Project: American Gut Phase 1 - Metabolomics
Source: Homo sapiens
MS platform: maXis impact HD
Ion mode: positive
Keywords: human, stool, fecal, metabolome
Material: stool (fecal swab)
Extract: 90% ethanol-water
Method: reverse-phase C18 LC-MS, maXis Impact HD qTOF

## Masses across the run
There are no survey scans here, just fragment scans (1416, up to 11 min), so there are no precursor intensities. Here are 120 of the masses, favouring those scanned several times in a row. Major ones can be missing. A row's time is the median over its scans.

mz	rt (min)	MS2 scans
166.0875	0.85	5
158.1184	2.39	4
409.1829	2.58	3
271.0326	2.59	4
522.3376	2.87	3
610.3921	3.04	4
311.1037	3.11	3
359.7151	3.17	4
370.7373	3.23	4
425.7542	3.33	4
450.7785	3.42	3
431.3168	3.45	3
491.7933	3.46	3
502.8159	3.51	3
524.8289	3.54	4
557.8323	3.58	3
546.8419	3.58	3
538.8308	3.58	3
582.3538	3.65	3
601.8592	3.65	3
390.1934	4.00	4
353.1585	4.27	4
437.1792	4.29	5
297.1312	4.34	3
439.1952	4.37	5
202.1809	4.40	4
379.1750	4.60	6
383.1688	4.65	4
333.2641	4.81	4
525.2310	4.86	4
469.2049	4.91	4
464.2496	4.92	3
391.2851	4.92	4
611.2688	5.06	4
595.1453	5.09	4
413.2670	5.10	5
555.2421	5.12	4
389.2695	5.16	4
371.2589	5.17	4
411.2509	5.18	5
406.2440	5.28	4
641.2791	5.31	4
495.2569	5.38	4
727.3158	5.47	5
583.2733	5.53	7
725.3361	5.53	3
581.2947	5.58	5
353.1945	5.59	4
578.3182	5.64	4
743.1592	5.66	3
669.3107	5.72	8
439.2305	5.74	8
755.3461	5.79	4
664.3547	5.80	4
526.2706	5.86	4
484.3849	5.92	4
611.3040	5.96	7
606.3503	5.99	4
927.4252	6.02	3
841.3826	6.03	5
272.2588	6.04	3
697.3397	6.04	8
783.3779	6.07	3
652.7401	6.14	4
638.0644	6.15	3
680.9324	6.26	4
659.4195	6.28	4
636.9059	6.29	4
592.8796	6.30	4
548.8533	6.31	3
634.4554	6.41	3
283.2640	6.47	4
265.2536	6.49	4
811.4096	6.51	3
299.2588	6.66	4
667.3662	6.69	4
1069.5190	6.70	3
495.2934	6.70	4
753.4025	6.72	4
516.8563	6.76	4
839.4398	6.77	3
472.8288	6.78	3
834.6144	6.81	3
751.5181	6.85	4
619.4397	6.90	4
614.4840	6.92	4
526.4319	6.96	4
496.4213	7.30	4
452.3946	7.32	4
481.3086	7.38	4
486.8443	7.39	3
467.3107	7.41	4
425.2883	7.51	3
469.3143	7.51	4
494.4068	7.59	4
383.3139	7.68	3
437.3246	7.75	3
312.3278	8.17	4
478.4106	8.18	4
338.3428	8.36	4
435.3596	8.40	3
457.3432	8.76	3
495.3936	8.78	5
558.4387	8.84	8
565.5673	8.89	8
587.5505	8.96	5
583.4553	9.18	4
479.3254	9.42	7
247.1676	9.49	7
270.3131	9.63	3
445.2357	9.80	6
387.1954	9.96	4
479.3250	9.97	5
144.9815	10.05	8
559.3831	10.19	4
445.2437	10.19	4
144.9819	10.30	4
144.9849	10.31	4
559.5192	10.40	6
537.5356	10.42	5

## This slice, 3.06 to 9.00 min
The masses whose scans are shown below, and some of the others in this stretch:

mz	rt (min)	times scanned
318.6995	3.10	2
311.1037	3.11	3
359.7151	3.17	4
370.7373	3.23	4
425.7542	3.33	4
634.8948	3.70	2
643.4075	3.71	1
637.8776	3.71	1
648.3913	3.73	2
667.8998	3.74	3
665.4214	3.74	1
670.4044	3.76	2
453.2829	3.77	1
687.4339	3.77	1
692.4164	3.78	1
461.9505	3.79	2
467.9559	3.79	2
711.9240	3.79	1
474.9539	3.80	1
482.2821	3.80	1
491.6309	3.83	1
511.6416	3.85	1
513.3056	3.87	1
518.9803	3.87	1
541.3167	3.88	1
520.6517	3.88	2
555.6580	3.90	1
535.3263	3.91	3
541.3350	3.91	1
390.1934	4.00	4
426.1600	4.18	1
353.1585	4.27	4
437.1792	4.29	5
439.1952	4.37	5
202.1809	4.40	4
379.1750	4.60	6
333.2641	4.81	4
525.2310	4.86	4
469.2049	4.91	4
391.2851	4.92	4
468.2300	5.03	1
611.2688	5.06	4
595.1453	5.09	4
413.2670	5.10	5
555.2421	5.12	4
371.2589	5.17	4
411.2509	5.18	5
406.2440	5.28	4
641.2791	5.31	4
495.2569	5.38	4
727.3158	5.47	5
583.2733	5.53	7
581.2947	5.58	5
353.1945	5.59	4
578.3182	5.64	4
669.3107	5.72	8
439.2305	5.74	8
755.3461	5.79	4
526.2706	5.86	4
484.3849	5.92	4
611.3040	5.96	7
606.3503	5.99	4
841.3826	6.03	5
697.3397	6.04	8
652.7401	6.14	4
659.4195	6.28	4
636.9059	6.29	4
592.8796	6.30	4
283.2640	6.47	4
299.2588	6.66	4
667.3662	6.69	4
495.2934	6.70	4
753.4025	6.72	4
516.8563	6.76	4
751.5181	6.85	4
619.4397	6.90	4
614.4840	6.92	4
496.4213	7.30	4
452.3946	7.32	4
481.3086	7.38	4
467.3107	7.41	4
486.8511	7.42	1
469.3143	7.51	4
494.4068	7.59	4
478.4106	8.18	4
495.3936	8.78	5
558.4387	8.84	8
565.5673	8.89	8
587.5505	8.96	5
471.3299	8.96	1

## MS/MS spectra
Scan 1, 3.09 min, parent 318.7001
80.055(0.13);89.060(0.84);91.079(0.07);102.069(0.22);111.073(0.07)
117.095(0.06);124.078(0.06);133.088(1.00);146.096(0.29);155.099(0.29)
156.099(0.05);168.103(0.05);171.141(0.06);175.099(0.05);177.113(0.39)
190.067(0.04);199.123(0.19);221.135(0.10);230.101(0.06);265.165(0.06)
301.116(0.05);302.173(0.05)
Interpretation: Small ions: 89.060 C4H9O2+. Often a marker: 89.060 (polyethylene glycol unit); isomers are possible.

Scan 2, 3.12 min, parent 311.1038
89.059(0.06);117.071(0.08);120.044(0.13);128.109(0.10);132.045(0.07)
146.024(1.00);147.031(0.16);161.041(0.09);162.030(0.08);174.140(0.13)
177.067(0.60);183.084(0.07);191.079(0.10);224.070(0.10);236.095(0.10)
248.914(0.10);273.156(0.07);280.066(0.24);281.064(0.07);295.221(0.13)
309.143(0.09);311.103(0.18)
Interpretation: [M+H]+ of C17H14N2O4; a weak lead is Cyclopenol, CN1C(=O)c2ccccc2N=C(O)C12OC2c1cccc(O)c1 or something close to it. (p = 0.58). Class: Benzodiazepines.
Chance of each structure for C17H14N2O4 [M+H]+: Cyclopenol, CN1C(=O)c2ccccc2N=C(O)C12OC2c1cccc(O)c1 (0.43) | something else (0.57)
Peak formulas, by exact mass: 120.044: C7H6NO+ | 132.045: C8H6NO+ | 147.031: C8H5NO2+• | 224.070: C14H10NO2+ (loss of C3H5NO2) | 311.103: C17H15N2O4+ precursor

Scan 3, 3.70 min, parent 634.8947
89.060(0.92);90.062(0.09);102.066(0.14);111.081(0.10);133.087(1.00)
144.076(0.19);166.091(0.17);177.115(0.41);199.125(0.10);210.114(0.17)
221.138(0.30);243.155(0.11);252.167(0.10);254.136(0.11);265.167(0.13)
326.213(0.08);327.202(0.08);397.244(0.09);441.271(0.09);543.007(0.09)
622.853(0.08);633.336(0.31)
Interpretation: Small ions: 144.076 C5H10N3O2+, 111.081 C7H11O+, 89.060 C4H9O2+. Often a marker: 89.060 (polyethylene glycol unit); isomers are possible.

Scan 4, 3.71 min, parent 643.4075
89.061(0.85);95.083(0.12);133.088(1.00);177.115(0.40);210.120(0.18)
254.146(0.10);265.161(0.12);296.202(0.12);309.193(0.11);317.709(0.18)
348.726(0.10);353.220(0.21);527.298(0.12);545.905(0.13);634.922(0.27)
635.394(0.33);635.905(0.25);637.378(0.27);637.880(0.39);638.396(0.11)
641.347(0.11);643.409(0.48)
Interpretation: Ion formula probably C34H59O11+. This scan alone may not settle the call. Much of the strong signal is not assigned to this ion.

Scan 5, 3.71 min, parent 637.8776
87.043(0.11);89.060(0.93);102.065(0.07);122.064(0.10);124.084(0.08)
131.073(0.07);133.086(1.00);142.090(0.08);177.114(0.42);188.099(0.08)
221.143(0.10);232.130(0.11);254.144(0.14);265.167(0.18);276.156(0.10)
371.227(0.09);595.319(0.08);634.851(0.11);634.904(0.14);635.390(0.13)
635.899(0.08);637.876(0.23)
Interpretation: Small ions: 102.065 C3H8N3O+, 89.060 C4H9O2+, 87.043 C4H7O2+. Often a marker: 89.060 (polyethylene glycol unit); isomers are possible.

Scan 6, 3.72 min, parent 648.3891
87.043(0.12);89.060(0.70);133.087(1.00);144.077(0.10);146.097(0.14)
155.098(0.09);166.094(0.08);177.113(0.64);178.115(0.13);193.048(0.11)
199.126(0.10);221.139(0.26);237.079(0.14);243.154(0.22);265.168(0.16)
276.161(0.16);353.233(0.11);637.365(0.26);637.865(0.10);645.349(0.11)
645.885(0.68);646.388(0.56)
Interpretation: Small ions: 146.097 C10H12N+, 89.060 C4H9O2+. Often a marker: 89.060 (polyethylene glycol unit); isomers are possible.

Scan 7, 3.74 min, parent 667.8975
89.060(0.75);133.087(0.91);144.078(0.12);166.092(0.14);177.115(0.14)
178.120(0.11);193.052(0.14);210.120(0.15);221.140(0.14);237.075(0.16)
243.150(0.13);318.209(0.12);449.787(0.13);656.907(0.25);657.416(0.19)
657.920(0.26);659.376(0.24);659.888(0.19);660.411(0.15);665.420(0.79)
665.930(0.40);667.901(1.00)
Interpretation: Small ions: 89.060 C4H9O2+. Often a marker: 89.060 (polyethylene glycol unit); isomers are possible.

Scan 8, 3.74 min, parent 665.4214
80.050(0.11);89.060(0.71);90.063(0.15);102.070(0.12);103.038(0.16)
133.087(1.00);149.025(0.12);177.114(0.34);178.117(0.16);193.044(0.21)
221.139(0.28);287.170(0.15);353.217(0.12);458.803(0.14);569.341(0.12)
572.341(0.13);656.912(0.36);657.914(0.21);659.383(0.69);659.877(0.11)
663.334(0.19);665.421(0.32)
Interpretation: Ion formula probably C32H66KO11+. This scan alone may not settle the call.

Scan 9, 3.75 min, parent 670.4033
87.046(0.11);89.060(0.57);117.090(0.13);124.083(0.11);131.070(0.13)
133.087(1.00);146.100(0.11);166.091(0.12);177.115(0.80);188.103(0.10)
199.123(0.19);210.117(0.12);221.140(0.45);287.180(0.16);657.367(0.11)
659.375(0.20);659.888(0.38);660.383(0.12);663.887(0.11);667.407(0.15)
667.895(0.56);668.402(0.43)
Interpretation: Ion formula probably C31H60NO14+. This scan alone may not settle the call. (p = 0.69).
Peak formulas, by exact mass: 89.060: C4H9O2+ | 117.090: C6H13O2+ | 131.070: C6H11O3+ | 177.115: C11H15NO+• | 221.140: C13H19NO2+• | 287.180: C22H23+

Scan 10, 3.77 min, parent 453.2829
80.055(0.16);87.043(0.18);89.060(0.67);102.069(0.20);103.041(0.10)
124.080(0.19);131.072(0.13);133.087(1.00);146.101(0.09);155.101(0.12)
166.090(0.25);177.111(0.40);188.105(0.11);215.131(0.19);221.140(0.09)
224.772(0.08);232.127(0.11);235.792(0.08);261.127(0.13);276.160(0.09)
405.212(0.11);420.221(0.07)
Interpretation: Small ions: 89.060 C4H9O2+, 87.043 C4H7O2+. Often a marker: 89.060 (polyethylene glycol unit); isomers are possible.

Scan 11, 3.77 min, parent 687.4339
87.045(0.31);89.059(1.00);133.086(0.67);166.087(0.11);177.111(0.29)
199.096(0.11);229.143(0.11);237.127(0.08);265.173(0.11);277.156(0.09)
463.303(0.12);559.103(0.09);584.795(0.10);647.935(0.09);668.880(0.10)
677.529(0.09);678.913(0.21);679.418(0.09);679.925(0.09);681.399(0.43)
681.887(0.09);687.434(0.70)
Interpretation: Small ions: 166.087 C9H12NO2+, 89.059 C4H9O2+. Often a marker: 89.059 (polyethylene glycol unit); isomers are possible.

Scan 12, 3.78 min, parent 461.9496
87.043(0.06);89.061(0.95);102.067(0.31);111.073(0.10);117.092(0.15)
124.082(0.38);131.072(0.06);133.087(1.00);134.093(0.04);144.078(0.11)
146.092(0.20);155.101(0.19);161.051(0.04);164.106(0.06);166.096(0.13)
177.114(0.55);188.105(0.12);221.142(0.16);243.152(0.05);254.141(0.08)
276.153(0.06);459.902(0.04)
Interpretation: Small ions: 87.043 C4H7O2+.

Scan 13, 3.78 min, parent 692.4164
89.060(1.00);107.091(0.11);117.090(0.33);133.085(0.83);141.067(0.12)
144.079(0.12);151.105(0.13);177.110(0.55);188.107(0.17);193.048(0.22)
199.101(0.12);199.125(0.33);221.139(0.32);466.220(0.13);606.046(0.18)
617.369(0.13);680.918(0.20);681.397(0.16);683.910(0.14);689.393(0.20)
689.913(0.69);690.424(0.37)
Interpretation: Ion formula probably C34H62NO13+. This scan alone may not settle the call.

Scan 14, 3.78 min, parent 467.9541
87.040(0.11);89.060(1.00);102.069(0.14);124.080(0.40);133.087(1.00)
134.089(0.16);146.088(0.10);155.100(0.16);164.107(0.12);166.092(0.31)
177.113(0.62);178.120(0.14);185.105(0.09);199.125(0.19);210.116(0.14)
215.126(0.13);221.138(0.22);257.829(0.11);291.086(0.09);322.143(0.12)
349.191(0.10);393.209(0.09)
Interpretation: Small ions: 164.107 C10H14NO+, 89.060 C4H9O2+. Often a marker: 89.060 (polyethylene glycol unit); isomers are possible.

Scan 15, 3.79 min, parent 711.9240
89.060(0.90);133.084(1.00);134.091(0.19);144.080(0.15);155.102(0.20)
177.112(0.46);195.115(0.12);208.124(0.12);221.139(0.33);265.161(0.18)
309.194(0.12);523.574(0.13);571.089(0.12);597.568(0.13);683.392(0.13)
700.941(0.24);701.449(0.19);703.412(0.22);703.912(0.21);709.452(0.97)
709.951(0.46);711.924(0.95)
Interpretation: Small ions: 144.080 C10H10N+, 89.060 C4H9O2+. Often a marker: 89.060 (polyethylene glycol unit); isomers are possible.

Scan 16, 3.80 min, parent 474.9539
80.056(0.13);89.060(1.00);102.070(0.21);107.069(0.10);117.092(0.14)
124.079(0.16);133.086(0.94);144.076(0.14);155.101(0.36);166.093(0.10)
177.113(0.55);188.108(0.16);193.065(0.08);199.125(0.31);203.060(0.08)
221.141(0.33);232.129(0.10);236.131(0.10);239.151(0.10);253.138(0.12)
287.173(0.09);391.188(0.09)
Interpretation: Small ions: 144.076 C5H10N3O2+, 117.092 C6H13O2+, 107.069 C4H11O3+, 89.060 C4H9O2+. Often a marker: 89.060 (polyethylene glycol unit); isomers are possible.

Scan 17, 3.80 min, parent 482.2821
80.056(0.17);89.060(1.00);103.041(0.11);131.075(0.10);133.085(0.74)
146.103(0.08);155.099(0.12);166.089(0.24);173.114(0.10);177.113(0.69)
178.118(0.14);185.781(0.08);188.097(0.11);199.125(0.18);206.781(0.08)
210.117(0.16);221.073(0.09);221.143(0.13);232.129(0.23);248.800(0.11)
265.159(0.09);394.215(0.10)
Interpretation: Ion formula probably C26H41O8+. The selected precursor is its M+1 isotope peak.

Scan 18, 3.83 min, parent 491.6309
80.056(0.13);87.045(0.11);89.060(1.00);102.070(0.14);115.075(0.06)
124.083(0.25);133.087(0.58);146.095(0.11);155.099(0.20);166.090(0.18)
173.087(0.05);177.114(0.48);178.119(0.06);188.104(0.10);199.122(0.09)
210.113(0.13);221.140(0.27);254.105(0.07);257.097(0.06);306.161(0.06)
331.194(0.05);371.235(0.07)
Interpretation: Small ions: 146.095 C10H12N+, 89.060 C4H9O2+. Often a marker: 89.060 (polyethylene glycol unit); isomers are possible.

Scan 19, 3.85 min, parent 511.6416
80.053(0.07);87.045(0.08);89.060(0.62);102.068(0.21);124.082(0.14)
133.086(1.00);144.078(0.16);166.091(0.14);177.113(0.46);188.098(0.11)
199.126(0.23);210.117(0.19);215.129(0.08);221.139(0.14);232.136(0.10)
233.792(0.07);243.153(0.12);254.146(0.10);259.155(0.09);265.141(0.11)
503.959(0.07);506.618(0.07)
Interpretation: Small ions: 89.060 C4H9O2+, 87.045 C4H7O2+. Often a marker: 89.060 (polyethylene glycol unit); isomers are possible.

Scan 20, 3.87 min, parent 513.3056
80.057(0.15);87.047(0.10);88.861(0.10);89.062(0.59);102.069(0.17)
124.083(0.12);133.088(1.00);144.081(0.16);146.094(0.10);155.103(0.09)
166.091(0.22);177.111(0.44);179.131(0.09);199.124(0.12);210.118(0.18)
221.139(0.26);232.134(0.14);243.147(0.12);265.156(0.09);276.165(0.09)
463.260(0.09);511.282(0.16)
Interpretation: Small ions: 144.081 C10H10N+.

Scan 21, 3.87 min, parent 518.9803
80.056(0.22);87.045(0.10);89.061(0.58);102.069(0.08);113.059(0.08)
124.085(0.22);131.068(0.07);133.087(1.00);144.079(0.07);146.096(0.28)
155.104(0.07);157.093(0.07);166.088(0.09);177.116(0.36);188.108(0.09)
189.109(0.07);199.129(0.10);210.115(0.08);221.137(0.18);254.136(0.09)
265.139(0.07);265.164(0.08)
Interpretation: Small ions: 146.096 C10H12N+, 87.045 C4H7O2+.

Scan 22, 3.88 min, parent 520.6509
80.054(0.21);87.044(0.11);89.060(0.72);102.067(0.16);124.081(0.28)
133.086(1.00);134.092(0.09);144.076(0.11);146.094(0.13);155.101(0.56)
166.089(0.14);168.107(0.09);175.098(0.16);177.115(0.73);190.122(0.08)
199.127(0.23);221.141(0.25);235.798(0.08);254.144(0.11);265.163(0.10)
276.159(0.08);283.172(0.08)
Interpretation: Small ions: 144.076 C5H10N3O2+, 89.060 C4H9O2+, 87.044 C4H7O2+. Often a marker: 89.060 (polyethylene glycol unit); isomers are possible.

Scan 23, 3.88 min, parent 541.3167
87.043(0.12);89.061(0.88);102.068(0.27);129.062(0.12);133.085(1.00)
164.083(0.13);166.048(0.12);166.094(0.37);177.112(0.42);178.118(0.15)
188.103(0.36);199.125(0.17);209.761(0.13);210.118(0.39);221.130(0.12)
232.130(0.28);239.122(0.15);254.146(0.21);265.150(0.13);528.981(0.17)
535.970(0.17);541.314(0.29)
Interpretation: Ion formula probably C32H45O7+. This scan alone may not settle the call.

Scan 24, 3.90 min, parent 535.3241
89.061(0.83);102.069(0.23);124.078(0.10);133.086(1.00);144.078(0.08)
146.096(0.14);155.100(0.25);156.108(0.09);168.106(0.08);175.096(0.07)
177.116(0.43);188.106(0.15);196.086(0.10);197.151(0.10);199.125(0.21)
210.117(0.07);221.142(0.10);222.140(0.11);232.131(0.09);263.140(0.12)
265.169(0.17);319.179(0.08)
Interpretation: Ion formula probably C30H47O8+. This scan alone may not settle the call.

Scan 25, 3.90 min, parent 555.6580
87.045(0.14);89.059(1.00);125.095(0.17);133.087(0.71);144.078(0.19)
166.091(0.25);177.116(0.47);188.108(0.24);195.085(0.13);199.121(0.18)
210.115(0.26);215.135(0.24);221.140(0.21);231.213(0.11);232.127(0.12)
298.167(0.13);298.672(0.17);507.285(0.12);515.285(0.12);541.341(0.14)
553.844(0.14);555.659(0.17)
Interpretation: Small ions: 89.059 C4H9O2+. Often a marker: 89.059 (polyethylene glycol unit); isomers are possible.

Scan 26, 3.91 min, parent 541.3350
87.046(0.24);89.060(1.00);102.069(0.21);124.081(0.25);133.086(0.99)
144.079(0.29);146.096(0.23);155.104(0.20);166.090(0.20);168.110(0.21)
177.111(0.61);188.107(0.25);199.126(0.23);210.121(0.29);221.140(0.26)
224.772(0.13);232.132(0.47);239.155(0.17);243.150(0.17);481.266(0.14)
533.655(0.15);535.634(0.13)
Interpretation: Small ions: 146.096 C10H12N+, 89.060 C4H9O2+. Often a marker: 89.060 (polyethylene glycol unit); isomers are possible.

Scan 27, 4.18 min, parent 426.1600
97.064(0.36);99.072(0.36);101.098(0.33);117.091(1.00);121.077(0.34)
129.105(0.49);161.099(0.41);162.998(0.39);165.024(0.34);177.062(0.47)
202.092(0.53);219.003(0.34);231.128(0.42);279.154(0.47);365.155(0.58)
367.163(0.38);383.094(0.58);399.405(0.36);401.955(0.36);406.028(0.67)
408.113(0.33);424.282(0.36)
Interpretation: Small ions: 117.091 C6H13O2+.

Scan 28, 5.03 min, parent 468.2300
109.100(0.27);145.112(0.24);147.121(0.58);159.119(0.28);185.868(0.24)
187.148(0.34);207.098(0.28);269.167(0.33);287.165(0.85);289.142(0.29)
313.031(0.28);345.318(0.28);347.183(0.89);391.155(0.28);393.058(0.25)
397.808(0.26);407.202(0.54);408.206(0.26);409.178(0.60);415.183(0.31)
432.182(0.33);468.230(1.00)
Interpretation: Small ions: 109.100 C8H13+.

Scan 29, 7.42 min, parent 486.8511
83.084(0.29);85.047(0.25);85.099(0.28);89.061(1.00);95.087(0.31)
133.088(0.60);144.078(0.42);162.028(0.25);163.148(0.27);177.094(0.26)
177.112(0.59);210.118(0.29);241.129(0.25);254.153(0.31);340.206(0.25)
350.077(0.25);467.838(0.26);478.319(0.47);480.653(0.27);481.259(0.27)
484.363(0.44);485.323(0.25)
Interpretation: Small ions: 163.148 C12H19+.

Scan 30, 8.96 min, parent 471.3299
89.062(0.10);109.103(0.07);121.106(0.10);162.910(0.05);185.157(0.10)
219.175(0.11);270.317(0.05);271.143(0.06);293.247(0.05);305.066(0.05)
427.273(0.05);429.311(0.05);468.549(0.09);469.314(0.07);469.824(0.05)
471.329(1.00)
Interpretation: Ion formula probably C30H47O2S+.

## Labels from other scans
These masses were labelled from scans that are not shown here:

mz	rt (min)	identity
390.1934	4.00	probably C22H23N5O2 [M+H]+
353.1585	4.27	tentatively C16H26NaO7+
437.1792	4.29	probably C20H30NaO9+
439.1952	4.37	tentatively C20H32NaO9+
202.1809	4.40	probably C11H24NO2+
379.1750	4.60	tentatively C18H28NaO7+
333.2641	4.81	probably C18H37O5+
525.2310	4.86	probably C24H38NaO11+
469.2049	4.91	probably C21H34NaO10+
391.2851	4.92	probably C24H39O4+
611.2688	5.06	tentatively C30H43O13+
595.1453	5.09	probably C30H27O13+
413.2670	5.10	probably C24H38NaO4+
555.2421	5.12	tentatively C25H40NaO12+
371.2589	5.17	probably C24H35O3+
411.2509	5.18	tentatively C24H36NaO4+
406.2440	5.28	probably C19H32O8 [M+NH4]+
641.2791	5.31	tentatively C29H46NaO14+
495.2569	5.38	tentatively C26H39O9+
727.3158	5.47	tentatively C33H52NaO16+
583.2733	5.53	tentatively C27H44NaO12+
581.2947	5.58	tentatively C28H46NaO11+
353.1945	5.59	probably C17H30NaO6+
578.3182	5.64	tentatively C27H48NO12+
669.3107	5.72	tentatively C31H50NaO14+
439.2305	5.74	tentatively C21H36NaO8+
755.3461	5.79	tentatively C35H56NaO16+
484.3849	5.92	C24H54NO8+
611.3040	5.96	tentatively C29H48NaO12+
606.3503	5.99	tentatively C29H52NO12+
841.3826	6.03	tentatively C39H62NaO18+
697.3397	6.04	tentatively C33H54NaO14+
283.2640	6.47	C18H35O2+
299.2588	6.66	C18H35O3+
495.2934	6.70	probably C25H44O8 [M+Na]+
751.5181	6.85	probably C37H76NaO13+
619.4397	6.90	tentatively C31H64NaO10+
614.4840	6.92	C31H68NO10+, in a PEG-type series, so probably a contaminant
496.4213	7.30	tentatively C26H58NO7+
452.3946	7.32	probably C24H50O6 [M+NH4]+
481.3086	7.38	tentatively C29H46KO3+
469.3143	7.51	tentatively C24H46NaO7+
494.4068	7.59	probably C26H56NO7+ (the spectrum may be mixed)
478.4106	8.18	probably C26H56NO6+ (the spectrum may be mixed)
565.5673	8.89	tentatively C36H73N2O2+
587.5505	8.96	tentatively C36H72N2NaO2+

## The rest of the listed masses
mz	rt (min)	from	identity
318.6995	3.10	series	probably an ethoxylated polymer, in a series with steps of C2H4O
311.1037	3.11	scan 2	tentatively Cyclopenol or an isomer, C17H14N2O4 [M+H]+
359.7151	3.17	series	probably an ethoxylated polymer, in a series with steps of C2H4O
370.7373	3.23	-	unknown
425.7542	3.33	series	probably an ethoxylated polymer, in a series with steps of C2H4O
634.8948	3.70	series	probably an ethoxylated polymer, in a series with steps of C2H4O
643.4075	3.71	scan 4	tentatively C34H59O11+ (the spectrum may be mixed), in a PEG-type series, so probably a contaminant
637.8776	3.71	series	probably an ethoxylated polymer, in a series with steps of C2H4O
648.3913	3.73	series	probably an ethoxylated polymer, in a series with steps of C2H4O
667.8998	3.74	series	probably an ethoxylated polymer, in a series with steps of C2H4O
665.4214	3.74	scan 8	tentatively C32H66KO11+
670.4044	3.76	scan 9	tentatively C31H60NO14+, in a PEG-type series, so probably a contaminant
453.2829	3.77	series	probably an ethoxylated polymer, in a series with steps of C2H4O
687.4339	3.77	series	probably an ethoxylated polymer, in a series with steps of C2H4O
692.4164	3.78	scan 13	tentatively C34H62NO13+, in a PEG-type series, so probably a contaminant
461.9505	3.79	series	probably an ethoxylated polymer, in a series with steps of C2H4O
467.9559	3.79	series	probably an ethoxylated polymer, in a series with steps of C2H4O
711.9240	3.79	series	probably an ethoxylated polymer, in a series with steps of C2H4O
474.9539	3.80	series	probably an ethoxylated polymer, in a series with steps of C2H4O
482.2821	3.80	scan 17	perhaps an isotope peak of C26H41O8+
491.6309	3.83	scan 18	unknown
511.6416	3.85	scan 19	unknown
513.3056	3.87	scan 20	unknown
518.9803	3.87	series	probably an ethoxylated polymer, in a series with steps of C2H4O
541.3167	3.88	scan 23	tentatively C32H45O7+
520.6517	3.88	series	probably an ethoxylated polymer, in a series with steps of C2H4O
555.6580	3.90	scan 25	unknown
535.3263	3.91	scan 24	tentatively C30H47O8+, in a PEG-type series, so probably a contaminant
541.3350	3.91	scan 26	unknown
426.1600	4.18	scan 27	unknown
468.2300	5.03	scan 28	unknown
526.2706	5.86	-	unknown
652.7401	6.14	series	probably an ethoxylated polymer, in a series with steps of C2H4O
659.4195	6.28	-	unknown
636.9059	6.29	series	probably an ethoxylated polymer, in a series with steps of C2H4O
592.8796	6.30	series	probably an ethoxylated polymer, in a series with steps of C2H4O
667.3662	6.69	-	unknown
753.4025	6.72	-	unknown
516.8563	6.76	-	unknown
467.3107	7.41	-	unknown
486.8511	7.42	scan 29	unknown
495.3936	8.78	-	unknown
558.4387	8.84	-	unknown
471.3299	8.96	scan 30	tentatively C30H47O2S+